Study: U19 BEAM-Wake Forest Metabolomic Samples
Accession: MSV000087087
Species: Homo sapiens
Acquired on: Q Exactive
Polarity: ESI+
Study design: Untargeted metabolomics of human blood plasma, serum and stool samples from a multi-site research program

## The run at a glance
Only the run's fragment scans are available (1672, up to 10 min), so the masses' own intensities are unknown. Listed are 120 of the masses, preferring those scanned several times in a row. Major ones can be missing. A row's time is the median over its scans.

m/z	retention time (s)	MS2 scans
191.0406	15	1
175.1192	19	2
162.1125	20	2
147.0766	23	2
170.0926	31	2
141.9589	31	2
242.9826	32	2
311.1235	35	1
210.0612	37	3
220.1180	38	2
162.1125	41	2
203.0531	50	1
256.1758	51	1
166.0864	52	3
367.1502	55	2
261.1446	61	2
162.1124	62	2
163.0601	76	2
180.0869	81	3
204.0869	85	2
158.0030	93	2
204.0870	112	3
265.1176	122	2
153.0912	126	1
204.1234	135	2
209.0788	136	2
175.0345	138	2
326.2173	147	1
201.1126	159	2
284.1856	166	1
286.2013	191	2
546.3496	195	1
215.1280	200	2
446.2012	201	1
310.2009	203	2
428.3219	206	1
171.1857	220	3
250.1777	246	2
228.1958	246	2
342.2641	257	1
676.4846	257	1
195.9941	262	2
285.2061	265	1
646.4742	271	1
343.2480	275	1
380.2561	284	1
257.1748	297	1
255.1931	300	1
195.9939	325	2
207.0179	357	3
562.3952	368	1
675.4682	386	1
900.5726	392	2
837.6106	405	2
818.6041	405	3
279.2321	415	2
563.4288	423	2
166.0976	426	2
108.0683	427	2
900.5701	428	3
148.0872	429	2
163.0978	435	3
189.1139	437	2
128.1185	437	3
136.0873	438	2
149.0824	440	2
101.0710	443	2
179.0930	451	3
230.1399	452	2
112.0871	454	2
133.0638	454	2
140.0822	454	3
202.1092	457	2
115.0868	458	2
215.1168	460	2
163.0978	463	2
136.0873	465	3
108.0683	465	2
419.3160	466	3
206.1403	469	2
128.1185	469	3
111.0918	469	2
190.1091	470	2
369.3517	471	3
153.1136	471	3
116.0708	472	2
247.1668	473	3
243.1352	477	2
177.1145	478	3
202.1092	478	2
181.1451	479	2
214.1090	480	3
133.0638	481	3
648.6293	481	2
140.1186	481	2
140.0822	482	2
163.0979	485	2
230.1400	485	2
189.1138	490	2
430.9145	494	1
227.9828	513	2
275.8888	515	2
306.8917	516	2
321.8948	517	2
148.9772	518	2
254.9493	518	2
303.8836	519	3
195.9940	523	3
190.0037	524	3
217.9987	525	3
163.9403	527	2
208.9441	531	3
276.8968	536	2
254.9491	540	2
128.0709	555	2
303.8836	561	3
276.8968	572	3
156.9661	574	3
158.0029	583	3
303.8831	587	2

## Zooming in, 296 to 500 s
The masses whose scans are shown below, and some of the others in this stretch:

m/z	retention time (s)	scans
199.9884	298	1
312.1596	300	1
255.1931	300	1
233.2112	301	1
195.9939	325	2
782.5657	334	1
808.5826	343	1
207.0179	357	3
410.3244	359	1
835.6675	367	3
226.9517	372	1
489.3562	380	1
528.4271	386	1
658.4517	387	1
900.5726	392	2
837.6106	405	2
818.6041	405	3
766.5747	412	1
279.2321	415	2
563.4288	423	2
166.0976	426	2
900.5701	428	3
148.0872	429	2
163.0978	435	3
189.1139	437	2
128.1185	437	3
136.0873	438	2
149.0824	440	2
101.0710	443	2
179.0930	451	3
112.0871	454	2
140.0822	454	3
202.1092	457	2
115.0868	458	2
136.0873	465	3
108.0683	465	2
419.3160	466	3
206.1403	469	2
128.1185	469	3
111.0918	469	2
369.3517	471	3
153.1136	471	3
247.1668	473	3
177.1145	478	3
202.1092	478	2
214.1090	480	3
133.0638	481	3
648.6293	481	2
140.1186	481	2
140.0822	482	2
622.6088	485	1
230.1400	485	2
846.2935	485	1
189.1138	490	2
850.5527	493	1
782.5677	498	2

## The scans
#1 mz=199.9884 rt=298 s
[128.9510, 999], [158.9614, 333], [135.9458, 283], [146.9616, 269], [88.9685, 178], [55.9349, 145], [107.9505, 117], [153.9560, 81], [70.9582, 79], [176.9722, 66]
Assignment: Reads as inorganic or metal-containing ion.

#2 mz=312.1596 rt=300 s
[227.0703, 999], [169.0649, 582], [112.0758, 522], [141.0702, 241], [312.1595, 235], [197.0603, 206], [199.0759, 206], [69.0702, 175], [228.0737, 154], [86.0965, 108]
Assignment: Likely Piperettine, O=C(C=CC=CC=Cc1ccc2c(c1)OCO2)N1CCCCC1 (C19H21NO3, [M+H]+). Class: Benzodioxoles.
Fragment ions:
- 69.0702 C5H9+
- 86.0965 C5H12N+ from *N1CCCCC1
- 112.0758 C6H10NO+ from *C(=O)N1CCCCC1
- 141.0702 C11H9+
- 169.0649 C12H9O+
- 197.0603 C13H9O2+
- 199.0759 C13H11O2+ from *C=CC=CC=Cc1ccc2c(c1)OCO2
- 227.0703 C14H11O3+ from *C(=O)C=CC=CC=Cc1ccc2c(c1)OCO2
- 312.1595 C19H22NO3+ precursor
Structure candidates for C19H21NO3 [M+H]+, most likely first:
- Piperettine, O=C(C=CC=CC=Cc1ccc2c(c1)OCO2)N1CCCCC1: 0.72
- not listed: 0.28

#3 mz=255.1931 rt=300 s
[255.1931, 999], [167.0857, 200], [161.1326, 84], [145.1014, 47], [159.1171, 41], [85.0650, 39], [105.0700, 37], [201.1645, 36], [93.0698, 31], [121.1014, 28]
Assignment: The ion is C13H28NaO3+. This ion alone may not settle the call.

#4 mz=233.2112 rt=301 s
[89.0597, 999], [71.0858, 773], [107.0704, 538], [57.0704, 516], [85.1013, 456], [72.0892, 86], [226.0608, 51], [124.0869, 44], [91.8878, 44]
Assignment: Tentatively 2-(2-nonoxyethoxy)ethanol, CCCCCCCCCOCCOCCO (C13H28O3, [M+H]+). Class: Organooxygen compounds.
Fragment ions:
- 57.0704 C4H9+
- 71.0858 C5H11+
- 85.1013 C6H13+
- 107.0704 C4H11O3+
Structure candidates for C13H28O3 [M+H]+, most likely first:
- 2-(2-nonoxyethoxy)ethanol, CCCCCCCCCOCCOCCO: 0.57
- 2-[2-(7-methyloctoxy)ethoxy]ethanol, CC(C)CCCCCCOCCOCCO: 0.04
- not listed: 0.39

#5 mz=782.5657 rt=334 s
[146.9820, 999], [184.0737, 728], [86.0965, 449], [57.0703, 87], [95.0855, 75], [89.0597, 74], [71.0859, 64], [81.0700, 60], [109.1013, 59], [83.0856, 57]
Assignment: Likely formula C42H82NO8P ([M+Na]+, ion C42H82NNaO8P+). Class: Glycerophospholipids.
Fragment ions:
- 57.0703 C4H9+
- 71.0859 C5H11+
- 81.0700 C6H9+
- 83.0856 C6H11+
- 86.0965 C5H12N+
- 95.0855 C7H11+
- 109.1013 C8H13+
- 146.9820 C2H5NaO4P+

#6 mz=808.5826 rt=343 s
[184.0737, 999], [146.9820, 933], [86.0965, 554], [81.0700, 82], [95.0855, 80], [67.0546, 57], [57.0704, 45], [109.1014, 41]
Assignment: Tentative composition C44H84NNaO8P+. Class: Glycerophospholipids.
Fragment ions:
- 57.0704 C4H9+
- 67.0546 C5H7+
- 81.0700 C6H9+
- 86.0965 C5H12N+
- 95.0855 C7H11+
- 109.1014 C8H13+
- 146.9820 C2H5NaO4P+

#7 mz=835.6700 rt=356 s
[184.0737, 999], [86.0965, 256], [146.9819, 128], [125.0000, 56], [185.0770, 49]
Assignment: Tentative composition C47H93N2NaO6P+.
Fragment ions:
- 86.0965 C5H12N+
- 146.9819 C2H5NaO4P+

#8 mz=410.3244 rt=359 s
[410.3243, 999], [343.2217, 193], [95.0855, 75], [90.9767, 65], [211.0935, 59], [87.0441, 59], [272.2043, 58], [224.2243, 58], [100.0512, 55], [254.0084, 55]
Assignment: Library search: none. Formula: undetermined. Fragments with one fitting formula: 95.0855 C7H11+, 87.0441 C4H7O2+.

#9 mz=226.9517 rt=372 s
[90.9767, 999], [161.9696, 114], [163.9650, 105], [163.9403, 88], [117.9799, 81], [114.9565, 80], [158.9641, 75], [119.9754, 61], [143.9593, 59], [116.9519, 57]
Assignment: Reads as salt cluster ion.

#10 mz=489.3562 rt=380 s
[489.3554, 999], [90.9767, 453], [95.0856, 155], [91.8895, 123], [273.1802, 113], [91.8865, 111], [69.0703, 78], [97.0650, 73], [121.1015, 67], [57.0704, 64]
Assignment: Tentative composition C28H50NaO5+. This ion alone may not settle the call.

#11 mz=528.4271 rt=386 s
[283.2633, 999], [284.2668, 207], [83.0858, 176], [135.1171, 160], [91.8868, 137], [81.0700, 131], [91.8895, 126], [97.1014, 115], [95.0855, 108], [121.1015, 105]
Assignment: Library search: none. Formula candidates: C30H58NO6+ 0.35. Fragments with one fitting formula: 135.1171 C10H15+, 121.1015 C9H13+, 97.1014 C7H13+, 95.0855 C7H11+, 83.0858 C6H11+, 81.0700 C6H9+.

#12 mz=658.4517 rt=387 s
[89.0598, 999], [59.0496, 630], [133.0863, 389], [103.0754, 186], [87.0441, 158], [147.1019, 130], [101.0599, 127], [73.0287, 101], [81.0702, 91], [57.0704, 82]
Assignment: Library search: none. Formula: undetermined. Fragments with one fitting formula: 147.1019 C7H15O3+, 133.0863 C6H13O3+, 103.0754 C5H11O2+, 101.0599 C5H9O2+, 89.0598 C4H9O2+, 87.0441 C4H7O2+, 81.0702 C6H9+, 73.0287 C3H5O2+, 59.0496 C3H7O+, 57.0704 C4H9+. Often a marker: 133.0863 (polyethylene glycol unit), 89.0598 (polyethylene glycol unit); isomers are possible.

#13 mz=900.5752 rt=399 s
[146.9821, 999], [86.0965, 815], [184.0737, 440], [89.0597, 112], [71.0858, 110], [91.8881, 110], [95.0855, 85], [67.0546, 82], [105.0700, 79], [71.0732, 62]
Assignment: Tentative composition C49H84NNaO10P+. This ion alone may not settle the call.
Fragment ions:
- 67.0546 C5H7+
- 71.0858 C5H11+
- 86.0965 C5H12N+
- 95.0855 C7H11+
- 105.0700 C8H9+
- 146.9821 C2H5NaO4P+

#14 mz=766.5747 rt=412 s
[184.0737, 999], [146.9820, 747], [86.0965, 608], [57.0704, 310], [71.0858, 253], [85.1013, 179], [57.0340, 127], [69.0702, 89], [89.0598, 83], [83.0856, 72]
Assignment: Tentative composition C44H81NO7P+.
Fragment ions:
- 57.0340 C3H5O+
- 57.0704 C4H9+
- 69.0702 C5H9+
- 71.0858 C5H11+
- 83.0856 C6H11+
- 85.1013 C6H13+
- 86.0965 C5H12N+
- 184.0737 C5H15NO4P+

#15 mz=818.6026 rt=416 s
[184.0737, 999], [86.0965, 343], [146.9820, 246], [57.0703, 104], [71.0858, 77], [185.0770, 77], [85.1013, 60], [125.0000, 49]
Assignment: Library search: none. Formula: undetermined. Fragments with one fitting formula: 86.0965 C5H12N+, 85.1013 C6H13+, 71.0858 C5H11+, 57.0703 C4H9+.

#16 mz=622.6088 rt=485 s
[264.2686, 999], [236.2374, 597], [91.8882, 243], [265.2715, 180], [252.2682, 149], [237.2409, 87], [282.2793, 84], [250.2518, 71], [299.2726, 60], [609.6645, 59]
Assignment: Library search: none. Formula: undetermined.

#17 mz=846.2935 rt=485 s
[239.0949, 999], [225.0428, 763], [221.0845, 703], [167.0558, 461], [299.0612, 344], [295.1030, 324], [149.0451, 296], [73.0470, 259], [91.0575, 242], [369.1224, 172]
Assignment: Reads as siloxane background ion.

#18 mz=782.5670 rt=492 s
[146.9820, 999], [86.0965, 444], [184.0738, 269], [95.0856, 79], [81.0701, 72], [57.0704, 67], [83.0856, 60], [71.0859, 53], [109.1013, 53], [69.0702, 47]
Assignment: Likely formula C42H82NO8P ([M+Na]+, ion C42H82NNaO8P+). Class: Glycerophospholipids.
Fragment ions:
- 57.0704 C4H9+
- 69.0702 C5H9+
- 71.0859 C5H11+
- 81.0701 C6H9+
- 83.0856 C6H11+
- 86.0965 C5H12N+
- 95.0856 C7H11+
- 109.1013 C8H13+
- 146.9820 C2H5NaO4P+

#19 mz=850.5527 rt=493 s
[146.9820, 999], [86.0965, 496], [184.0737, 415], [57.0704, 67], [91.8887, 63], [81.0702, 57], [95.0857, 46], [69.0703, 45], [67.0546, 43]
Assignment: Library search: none. Formula: undetermined. Fragments with one fitting formula: 86.0965 C5H12N+, 81.0702 C6H9+, 57.0704 C4H9+.

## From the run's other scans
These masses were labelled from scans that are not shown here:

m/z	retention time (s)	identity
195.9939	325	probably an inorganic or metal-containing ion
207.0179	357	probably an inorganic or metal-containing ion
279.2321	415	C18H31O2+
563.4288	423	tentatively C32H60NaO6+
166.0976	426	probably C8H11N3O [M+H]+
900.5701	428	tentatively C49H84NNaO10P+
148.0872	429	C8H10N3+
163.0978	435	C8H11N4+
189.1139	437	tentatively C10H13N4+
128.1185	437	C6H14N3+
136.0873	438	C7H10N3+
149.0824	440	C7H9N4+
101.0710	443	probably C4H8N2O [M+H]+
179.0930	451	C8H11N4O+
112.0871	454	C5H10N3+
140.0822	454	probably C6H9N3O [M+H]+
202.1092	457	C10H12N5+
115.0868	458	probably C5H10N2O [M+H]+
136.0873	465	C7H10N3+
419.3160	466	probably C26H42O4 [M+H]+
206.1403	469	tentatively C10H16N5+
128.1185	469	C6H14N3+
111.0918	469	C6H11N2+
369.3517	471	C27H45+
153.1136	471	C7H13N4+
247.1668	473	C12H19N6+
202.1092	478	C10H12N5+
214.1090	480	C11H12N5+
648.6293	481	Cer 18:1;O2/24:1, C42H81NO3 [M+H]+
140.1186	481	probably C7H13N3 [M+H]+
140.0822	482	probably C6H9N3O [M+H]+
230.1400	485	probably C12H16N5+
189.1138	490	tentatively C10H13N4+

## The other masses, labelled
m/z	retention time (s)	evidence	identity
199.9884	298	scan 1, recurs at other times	probably an inorganic or metal-containing ion (perhaps background, or a peak's tail)
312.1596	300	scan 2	likely Piperettine, C19H21NO3 [M+H]+
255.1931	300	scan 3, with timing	probably [M+Na]+ of the molecule that gives 233.2112 (tentatively 2-(2-nonoxyethoxy)ethanol), usually a lab contaminant
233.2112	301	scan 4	tentatively 2-(2-nonoxyethoxy)ethanol, C13H28O3 [M+H]+, usually a lab contaminant
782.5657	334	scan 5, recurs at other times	probably C42H82NO8P [M+Na]+ (perhaps background, or a peak's tail)
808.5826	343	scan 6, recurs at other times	tentatively C44H84NNaO8P+ (perhaps background, or a peak's tail)
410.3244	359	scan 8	no label
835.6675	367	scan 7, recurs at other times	tentatively C47H93N2NaO6P+ (perhaps background, or a peak's tail)
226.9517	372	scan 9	probably a salt cluster ion
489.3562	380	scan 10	tentatively C28H50NaO5+
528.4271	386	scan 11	no label
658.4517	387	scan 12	no label
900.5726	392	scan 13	tentatively C49H84NNaO10P+
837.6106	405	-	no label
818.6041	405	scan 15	no label
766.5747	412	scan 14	tentatively C44H81NO7P+
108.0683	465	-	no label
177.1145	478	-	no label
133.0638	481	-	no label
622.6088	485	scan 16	no label
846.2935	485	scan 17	probably a siloxane background ion
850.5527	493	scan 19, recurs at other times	no label (perhaps background, or a peak's tail)
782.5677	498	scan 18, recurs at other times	probably C42H82NO8P [M+Na]+ (perhaps background, or a peak's tail)

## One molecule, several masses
- At 301 s, 2 masses probably come from one molecule, tentatively 2-(2-nonoxyethoxy)ethanol (C13H28O3), usually a lab contaminant: 233.2112 [M+H]+ and 255.1931 [M+Na]+.